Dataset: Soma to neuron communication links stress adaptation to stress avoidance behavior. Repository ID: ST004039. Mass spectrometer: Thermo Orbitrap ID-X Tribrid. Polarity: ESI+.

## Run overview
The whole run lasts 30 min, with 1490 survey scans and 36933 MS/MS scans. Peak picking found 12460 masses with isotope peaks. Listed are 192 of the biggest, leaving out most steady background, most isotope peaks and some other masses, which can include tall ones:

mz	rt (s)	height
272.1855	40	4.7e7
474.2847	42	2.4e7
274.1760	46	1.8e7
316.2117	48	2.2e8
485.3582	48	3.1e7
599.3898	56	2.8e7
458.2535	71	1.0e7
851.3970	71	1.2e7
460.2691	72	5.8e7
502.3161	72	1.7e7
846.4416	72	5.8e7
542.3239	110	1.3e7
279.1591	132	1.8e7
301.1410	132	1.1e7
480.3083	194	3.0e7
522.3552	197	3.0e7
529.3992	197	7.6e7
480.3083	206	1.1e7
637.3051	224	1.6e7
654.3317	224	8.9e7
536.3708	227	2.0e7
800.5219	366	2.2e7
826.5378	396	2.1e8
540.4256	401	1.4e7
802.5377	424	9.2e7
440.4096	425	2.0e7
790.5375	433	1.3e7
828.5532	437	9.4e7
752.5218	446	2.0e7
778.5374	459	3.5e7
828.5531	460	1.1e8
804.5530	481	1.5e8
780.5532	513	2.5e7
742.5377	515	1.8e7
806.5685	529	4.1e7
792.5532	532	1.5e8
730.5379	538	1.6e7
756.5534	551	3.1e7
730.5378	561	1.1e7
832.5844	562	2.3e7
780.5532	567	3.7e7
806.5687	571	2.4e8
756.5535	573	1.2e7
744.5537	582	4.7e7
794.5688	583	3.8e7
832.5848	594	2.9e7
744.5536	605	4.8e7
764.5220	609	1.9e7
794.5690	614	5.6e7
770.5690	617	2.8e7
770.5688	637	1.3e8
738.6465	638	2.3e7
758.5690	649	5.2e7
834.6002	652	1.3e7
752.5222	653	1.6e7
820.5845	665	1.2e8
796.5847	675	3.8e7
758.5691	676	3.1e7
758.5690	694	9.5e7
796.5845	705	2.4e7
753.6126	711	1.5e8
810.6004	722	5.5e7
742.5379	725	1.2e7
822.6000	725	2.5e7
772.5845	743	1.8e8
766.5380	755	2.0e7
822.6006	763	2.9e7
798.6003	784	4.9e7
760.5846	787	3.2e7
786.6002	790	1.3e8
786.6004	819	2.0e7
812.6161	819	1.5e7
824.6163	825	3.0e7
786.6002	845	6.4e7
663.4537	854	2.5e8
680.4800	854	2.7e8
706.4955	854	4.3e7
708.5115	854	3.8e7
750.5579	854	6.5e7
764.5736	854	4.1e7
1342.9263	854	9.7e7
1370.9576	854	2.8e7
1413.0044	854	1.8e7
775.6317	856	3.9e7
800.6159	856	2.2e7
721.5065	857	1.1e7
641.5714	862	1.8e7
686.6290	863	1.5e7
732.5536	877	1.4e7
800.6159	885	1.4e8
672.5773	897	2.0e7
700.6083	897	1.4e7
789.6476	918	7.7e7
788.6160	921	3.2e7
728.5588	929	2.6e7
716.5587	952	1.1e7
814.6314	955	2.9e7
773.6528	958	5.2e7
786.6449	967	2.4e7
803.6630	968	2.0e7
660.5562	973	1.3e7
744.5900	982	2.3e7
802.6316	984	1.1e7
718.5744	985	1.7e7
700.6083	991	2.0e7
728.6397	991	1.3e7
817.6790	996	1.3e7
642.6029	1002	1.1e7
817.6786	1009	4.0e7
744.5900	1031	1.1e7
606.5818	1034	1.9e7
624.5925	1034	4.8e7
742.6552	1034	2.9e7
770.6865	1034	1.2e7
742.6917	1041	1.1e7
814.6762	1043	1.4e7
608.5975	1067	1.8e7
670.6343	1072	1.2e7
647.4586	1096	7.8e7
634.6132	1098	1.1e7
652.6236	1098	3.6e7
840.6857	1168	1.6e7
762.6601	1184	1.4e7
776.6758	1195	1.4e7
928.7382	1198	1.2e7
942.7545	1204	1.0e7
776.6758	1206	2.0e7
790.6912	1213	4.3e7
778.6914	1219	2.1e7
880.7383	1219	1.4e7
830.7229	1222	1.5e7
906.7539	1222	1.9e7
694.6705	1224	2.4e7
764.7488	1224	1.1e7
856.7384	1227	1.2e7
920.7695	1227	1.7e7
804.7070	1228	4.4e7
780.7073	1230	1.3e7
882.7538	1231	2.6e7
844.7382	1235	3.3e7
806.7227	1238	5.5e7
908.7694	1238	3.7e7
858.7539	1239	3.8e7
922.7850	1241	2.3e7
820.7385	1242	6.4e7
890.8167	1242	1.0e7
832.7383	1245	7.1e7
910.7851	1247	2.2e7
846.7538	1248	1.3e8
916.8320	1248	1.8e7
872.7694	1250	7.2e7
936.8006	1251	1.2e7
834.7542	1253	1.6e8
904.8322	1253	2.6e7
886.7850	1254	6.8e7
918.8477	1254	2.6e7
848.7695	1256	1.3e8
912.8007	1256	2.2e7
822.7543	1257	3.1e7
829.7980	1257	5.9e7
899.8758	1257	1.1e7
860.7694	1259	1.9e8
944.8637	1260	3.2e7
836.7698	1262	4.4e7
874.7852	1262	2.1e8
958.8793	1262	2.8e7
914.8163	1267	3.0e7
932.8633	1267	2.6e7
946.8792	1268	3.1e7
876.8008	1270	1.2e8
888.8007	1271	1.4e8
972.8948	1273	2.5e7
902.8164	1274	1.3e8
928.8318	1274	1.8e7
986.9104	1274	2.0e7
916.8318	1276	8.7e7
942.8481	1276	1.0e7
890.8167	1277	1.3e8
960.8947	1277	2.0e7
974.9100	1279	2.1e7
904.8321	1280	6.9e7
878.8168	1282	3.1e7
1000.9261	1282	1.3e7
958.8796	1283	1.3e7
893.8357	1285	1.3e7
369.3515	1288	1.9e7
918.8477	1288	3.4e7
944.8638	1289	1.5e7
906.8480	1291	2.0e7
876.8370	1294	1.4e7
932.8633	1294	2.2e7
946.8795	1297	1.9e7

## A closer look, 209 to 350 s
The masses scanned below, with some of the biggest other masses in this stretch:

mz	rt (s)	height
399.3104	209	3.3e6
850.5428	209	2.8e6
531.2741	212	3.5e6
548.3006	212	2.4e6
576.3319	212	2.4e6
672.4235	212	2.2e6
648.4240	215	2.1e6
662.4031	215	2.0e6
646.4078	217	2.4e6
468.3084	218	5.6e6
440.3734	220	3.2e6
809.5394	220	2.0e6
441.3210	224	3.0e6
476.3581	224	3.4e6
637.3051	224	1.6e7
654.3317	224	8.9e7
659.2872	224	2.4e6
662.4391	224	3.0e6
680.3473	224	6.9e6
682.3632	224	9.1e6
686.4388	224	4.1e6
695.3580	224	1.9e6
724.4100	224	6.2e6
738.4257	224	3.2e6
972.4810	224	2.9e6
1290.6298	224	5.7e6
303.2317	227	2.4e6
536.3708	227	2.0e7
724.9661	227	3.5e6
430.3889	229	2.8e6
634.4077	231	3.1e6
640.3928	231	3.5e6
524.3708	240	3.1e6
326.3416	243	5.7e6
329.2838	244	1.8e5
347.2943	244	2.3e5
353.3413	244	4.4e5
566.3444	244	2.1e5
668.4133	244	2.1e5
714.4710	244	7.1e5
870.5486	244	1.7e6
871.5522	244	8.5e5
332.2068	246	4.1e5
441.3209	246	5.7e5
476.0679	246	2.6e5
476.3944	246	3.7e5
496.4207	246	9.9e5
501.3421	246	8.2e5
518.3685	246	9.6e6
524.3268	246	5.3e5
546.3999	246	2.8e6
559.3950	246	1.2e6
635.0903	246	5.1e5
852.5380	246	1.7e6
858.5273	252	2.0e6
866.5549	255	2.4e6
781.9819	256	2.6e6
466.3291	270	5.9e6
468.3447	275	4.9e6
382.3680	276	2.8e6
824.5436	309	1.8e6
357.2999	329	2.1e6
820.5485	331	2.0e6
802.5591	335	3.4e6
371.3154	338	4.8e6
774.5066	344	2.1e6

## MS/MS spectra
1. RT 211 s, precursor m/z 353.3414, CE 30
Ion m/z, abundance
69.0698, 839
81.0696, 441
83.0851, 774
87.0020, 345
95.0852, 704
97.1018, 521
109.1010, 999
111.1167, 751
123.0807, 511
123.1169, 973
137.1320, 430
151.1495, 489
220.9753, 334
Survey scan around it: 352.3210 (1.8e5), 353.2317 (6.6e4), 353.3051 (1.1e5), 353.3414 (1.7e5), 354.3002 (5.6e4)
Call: C23H45O2+; most likely C23H44O2 as [M+H]+. No structure assigned. The spectrum may be mixed.
Assigned peaks:
  69.0698 = C5H9+
  81.0696 = C6H9+
  83.0851 = C6H11+
  95.0852 = C7H11+
  97.1018 = C7H13+
  109.1010 = C8H13+
  111.1167 = C8H15+
  123.0807 = C8H11O+
  123.1169 = C9H15+
  137.1320 = C10H17+

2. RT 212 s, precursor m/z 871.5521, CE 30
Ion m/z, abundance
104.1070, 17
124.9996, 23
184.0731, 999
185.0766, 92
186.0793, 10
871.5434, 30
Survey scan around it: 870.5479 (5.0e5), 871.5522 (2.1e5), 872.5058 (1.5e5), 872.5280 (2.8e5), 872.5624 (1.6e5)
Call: Best ion formula, uncertain: C46H81NO12P+. The selected precursor is its M+1 isotope peak.

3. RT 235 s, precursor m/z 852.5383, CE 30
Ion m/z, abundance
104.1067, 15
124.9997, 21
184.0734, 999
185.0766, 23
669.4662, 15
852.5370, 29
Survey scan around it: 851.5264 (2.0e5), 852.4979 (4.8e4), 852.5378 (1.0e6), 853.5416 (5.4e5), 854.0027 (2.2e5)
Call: Best ion formula, uncertain: C46H79NO11P+.
Assigned peaks:
  184.0734 = C5H15NO4P+
  852.5370 = C46H79NO11P+ precursor

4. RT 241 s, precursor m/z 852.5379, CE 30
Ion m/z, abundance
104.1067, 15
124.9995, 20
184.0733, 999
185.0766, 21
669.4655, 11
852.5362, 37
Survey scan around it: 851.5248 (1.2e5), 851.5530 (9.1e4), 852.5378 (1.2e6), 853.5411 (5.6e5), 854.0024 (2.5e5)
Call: Best ion formula, uncertain: C46H79NO11P+.
Assigned peaks:
  184.0733 = C5H15NO4P+
  852.5362 = C46H79NO11P+ precursor

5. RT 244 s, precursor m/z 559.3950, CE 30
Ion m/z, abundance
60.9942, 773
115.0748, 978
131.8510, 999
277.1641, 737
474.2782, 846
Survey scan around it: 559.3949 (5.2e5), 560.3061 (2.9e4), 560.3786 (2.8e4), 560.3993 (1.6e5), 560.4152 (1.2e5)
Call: Ion formula C29H55N2O8+; adduct and structure open. Another ion of the same compound would help confirm this.

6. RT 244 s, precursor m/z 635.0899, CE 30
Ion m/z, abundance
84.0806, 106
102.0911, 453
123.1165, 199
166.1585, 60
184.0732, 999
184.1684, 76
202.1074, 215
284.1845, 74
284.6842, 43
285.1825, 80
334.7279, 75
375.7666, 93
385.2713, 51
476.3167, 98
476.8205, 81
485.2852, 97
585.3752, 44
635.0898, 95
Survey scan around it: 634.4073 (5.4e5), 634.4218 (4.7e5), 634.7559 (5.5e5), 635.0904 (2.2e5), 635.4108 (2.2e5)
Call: By mass alone: 166.1585 C11H20N+, 123.1165 C9H15+, 102.0911 C5H12NO+, 84.0806 C5H10N+. Formula: undetermined. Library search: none. The spectrum may be mixed.

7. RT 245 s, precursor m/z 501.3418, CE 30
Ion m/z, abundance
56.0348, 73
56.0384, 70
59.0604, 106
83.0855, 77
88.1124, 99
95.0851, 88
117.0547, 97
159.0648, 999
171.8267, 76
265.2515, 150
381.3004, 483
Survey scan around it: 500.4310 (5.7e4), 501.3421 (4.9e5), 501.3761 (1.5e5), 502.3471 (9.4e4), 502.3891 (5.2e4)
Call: Tentatively 2,3-diacetyloxypropyl 9-acetyloxyoctadecanoate, CCCCCCCCCC(CCCCCCCC(=O)OCC(COC(C)=O)OC(C)=O)OC(C)=O or a related isomer (C27H48O8, [M+H]+).
Assigned peaks:
  83.0855 = C6H11+
  95.0851 = C7H11+
  117.0547 = C5H9O3+
  159.0648 = C7H11O4+
  265.2515 = C18H33O+
  381.3004 = C23H41O4+

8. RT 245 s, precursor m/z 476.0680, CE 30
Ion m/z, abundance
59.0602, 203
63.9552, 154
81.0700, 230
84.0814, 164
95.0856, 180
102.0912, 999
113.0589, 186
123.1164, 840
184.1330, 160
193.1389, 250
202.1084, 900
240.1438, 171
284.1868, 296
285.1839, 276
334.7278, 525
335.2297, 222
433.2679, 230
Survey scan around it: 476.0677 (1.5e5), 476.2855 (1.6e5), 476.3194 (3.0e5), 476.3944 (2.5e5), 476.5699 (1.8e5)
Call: By mass alone: 123.1164 C9H15+, 102.0912 C5H12NO+, 95.0856 C7H11+, 81.0700 C6H9+, 59.0602 C2H7N2+. Formula: undetermined. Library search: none. The spectrum may be mixed.

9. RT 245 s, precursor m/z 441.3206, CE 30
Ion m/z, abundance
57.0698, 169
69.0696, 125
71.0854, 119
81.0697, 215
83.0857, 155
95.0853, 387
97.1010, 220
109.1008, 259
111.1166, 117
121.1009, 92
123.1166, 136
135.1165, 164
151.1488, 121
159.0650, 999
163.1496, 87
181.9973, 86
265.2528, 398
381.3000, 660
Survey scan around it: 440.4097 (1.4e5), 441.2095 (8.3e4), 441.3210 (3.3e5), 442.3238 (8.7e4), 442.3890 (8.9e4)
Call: C25H45O6+; most likely C25H44O6 as [M+H]+. No structure assigned.
Assigned peaks:
  57.0698 = C4H9+
  69.0696 = C5H9+
  71.0854 = C5H11+
  81.0697 = C6H9+
  83.0857 = C6H11+
  95.0853 = C7H11+
  97.1010 = C7H13+
  109.1008 = C8H13+
  111.1166 = C8H15+
  121.1009 = C9H13+
  123.1166 = C9H15+
  135.1165 = C10H15+
  151.1488 = C11H19+
  159.0650 = C7H11O4+
  265.2528 = C18H33O+
  381.3000 = C23H41O4+

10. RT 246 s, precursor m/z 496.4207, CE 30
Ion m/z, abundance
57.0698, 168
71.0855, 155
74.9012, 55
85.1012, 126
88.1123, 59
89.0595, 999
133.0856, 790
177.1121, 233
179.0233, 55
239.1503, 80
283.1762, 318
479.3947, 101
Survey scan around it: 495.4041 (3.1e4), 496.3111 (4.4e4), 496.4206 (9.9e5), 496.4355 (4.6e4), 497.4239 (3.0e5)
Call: C26H58NO7+; most likely C26H54O7 as [M+NH4]+. No structure assigned.
Assigned peaks:
  57.0698 = C4H9+
  71.0855 = C5H11+
  85.1012 = C6H13+
  479.3947 = C26H55O7+

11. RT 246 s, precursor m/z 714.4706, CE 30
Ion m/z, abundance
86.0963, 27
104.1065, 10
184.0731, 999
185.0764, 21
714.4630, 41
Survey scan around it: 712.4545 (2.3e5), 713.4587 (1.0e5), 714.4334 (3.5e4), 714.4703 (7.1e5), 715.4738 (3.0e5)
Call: Best ion formula, uncertain: C38H69NO9P+. Class: Glycerophospholipids. A better scan would help confirm this.
Assigned peaks:
  184.0731 = C5H15NO4P+
  714.4630 = C38H69NO9P+ precursor

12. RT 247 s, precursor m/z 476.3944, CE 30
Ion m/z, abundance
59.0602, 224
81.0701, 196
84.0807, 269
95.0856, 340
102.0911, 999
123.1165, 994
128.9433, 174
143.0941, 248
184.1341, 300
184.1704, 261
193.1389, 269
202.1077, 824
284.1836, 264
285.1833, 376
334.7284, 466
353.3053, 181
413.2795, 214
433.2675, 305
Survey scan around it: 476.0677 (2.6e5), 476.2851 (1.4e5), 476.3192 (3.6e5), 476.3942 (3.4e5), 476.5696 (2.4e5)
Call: Ranked ion formulas (unconfirmed): C26H54NO6+, score 0.69. Assuming C26H54NO6+: fragment formulas: 202.1077 C9H16NO4+, 123.1165 C9H15+, 95.0856 C7H11+, 81.0701 C6H9+. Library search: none. The spectrum may be mixed.

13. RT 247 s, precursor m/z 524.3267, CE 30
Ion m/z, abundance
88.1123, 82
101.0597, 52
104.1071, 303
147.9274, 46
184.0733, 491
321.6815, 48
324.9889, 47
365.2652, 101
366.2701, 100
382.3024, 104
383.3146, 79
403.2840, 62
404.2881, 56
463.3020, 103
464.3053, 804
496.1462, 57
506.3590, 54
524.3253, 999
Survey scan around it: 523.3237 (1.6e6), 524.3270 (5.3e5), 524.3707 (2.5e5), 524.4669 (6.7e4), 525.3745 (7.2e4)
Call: Precursor loses C2H4O2 to 464.3053. By mass alone: 104.1071 C5H14NO+, 101.0597 C5H9O2+, 88.1123 C5H14N+. Often a marker: 104.1071 (choline); isomers are possible. Formula: undetermined. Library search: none.

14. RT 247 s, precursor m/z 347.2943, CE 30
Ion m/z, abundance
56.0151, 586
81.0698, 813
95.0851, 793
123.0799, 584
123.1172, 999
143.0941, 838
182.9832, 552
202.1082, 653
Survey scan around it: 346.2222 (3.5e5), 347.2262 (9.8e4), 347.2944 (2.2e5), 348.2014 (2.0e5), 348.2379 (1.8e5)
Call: Ion formula C23H39O2+; adduct and structure open. A better scan would help confirm this.
Assigned peaks:
  81.0698 = C6H9+
  95.0851 = C7H11+
  123.0799 = C8H11O+
  123.1172 = C9H15+
Possible structures for C23H38O2 [M+H]+ (probability):
  4% CC(CC(=O)O)C1CCC2C3CCC4CCCCC4(C)C3CCC12C
  4% COC(=O)C(CC=C(C)CCC=C(C)C)CC=C(C)CCC=C(C)C
  3% CCC1(C(=O)OC)CCC2C3CCC4CCCCC4(C)C3CCC21C
  89% other

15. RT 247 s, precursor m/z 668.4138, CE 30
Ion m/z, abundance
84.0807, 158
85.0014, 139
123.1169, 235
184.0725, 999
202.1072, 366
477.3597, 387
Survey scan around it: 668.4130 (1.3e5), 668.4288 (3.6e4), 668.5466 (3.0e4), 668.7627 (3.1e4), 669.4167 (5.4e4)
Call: By mass alone: 123.1169 C9H15+, 84.0807 C5H10N+. Often a marker: 84.0807 (lysine or pipecolate immonium); isomers are possible. Formula: undetermined. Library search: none.

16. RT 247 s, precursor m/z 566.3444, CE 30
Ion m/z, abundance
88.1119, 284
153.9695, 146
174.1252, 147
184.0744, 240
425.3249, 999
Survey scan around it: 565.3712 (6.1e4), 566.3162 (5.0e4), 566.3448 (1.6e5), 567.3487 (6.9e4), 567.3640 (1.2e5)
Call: Best ion formula, uncertain: C27H53NO9P+. A better scan would help confirm this.
Assigned peaks:
  88.1119 = C5H14N+
  425.3249 = C25H45O5+

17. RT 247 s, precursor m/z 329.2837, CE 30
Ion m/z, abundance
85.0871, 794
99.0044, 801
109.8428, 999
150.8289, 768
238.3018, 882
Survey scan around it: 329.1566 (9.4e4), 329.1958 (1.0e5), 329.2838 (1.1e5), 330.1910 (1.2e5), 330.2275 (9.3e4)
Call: Best ion formula, uncertain: C23H37O+. Another ion of the same compound would help confirm this. Much of the strong signal is not assigned to this ion. The spectrum may be mixed.

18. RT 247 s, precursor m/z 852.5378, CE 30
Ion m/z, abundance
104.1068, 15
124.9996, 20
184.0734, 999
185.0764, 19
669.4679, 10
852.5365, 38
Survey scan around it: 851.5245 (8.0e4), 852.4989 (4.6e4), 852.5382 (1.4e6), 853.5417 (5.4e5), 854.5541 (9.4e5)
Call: Best ion formula, uncertain: C46H79NO11P+.
Assigned peaks:
  184.0734 = C5H15NO4P+
  852.5365 = C46H79NO11P+ precursor

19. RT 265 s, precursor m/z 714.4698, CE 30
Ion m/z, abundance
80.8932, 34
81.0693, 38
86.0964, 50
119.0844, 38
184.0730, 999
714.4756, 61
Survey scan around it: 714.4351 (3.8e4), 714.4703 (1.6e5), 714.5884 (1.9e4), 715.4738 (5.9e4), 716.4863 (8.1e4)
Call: Tentatively the lipid PS O-32:4 (C38H68NO9P, [M+H]+). A better scan would help confirm this.
Assigned peaks:
  86.0964 = C5H12N+
  184.0730 = C5H15NO4P+
  714.4756 = C38H69NO9P+ precursor

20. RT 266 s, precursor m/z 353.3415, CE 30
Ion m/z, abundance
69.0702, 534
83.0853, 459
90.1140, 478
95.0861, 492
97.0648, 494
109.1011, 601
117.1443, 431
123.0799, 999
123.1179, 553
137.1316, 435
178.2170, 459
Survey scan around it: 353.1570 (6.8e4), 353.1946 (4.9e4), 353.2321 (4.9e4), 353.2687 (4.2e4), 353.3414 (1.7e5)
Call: Tentatively the lipid FA 23:1 (C23H44O2, [M+H]+). The spectrum may be mixed.
Assigned peaks:
  69.0702 = C5H9+
  83.0853 = C6H11+
  95.0861 = C7H11+
  97.0648 = C6H9O+
  109.1011 = C8H13+
  123.0799 = C8H11O+
  137.1316 = C10H17+

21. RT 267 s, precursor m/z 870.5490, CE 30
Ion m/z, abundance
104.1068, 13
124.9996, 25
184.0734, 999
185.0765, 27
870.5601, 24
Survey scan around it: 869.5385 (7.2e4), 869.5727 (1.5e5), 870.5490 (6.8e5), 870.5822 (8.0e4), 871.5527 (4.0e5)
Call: Best ion formula, uncertain: C46H81NO12P+.
Assigned peaks:
  184.0734 = C5H15NO4P+
Possible structures for C46H81NO12P [M+H]+ (probability):
  6% CCCCCC(O)C=CC1C(=O)CC(O)C1CCCCCCC(=O)OCC(COP(=O)(O)OCC[N+](C)(C)C)OC(=O)CCCCCCCCc1oc(CCC)c(C)c1C
  6% CCCCCC(O)C=CC1C(=O)CC(O)C1CCCCCCC(=O)OC(COC(=O)CCCCCCCCc1oc(CCC)c(C)c1C)COP(=O)(O)OCC[N+](C)(C)C
  88% other

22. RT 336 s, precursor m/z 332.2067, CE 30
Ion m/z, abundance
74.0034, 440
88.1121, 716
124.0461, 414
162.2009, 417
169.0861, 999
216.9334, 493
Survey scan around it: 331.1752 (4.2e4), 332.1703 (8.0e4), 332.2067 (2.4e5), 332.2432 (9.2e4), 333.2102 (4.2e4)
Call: Best ion formula, uncertain: C16H30NO6+. A better scan would help confirm this.

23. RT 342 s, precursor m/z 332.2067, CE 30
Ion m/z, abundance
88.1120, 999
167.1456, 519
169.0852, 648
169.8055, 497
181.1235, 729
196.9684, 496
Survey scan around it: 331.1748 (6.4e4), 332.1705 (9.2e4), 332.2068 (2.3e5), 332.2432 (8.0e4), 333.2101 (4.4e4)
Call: Best ion formula, uncertain: C16H30NO6+. A better scan would help confirm this.

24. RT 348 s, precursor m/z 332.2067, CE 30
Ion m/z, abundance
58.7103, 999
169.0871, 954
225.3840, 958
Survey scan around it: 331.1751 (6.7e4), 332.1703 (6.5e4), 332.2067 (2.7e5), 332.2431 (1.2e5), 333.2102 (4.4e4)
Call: Best ion formula, uncertain: C16H30NO6+. A better scan would help confirm this. Much of the strong signal is not assigned to this ion.

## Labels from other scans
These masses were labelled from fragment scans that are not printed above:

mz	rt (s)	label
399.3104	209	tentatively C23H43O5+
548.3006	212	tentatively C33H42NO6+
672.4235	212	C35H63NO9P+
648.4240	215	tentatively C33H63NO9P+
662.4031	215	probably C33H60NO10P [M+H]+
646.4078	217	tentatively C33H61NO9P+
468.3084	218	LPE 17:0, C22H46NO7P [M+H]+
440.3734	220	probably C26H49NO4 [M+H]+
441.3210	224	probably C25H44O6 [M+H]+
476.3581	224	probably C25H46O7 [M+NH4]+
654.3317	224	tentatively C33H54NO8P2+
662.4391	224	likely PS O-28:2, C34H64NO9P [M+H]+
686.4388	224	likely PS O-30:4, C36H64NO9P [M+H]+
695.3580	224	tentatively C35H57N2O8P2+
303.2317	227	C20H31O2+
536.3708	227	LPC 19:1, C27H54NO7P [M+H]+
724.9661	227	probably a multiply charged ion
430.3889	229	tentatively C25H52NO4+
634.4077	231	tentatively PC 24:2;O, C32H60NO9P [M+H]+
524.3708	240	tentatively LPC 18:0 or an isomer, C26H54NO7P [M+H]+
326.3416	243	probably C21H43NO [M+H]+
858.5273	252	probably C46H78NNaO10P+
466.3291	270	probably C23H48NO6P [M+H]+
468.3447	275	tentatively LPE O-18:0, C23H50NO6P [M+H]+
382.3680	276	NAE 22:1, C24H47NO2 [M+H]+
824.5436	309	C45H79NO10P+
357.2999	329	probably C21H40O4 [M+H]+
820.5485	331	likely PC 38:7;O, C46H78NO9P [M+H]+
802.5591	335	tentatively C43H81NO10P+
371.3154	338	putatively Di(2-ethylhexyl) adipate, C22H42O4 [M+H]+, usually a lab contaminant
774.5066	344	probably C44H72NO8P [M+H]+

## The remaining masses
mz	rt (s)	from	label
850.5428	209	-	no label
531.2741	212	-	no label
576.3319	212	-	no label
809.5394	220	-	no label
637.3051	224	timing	probably [M+H]+ of the molecule that gives 654.3317 (tentatively C33H50O8P2)
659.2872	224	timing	probably [M+Na]+ of the molecule that gives 654.3317 (tentatively C33H50O8P2)
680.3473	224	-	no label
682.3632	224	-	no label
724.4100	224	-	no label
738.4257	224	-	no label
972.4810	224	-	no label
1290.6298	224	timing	probably [2M+NH4]+ of the molecule that gives 654.3317 (tentatively C33H50O8P2)
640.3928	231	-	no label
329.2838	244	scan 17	tentatively C23H37O+ (the spectrum may be mixed)
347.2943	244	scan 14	probably C23H39O2+
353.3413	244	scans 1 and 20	tentatively FA 23:1, C23H44O2 [M+H]+ (the spectrum may be mixed)
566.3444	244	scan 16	tentatively C27H53NO9P+
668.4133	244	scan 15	no label
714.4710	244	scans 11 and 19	tentatively PS O-32:4, C38H68NO9P [M+H]+
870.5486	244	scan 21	tentatively C46H81NO12P+
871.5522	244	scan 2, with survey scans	probably an isotope peak of 870.5486
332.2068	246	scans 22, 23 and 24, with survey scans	probably an isotope peak of 331.2055, and not the ion that its scan alone suggests
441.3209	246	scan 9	probably C25H44O6 [M+H]+
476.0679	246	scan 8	no label
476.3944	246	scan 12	no label
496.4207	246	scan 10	probably C26H54O7 [M+NH4]+, in a PEG-type series, so probably a contaminant
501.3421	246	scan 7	tentatively 2,3-diacetyloxypropyl 9-acetyloxyoctadecanoate or an isomer, C27H48O8 [M+H]+
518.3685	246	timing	probably [M+NH4]+ of the molecule that gives 501.3421 (C27H48O8)
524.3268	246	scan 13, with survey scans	probably an isotope peak of 523.3239
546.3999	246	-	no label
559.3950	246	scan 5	probably C29H55N2O8+
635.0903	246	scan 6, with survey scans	probably an isotope peak of 634.4219
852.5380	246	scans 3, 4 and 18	tentatively C46H79NO11P+
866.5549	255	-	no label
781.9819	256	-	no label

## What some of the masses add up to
- At 224 s, 4 masses probably come from one molecule, C33H50O8P2: 654.3317 [M+NH4]+, 637.3051 [M+H]+, 659.2872 [M+Na]+ and 1290.6298 [2M+NH4]+.
- At 246 s, 2 masses probably come from one molecule, tentatively 2,3-diacetyloxypropyl 9-acetyloxyoctadecanoate or an isomer (C27H48O8): 501.3421 [M+H]+ and 518.3685 [M+NH4]+.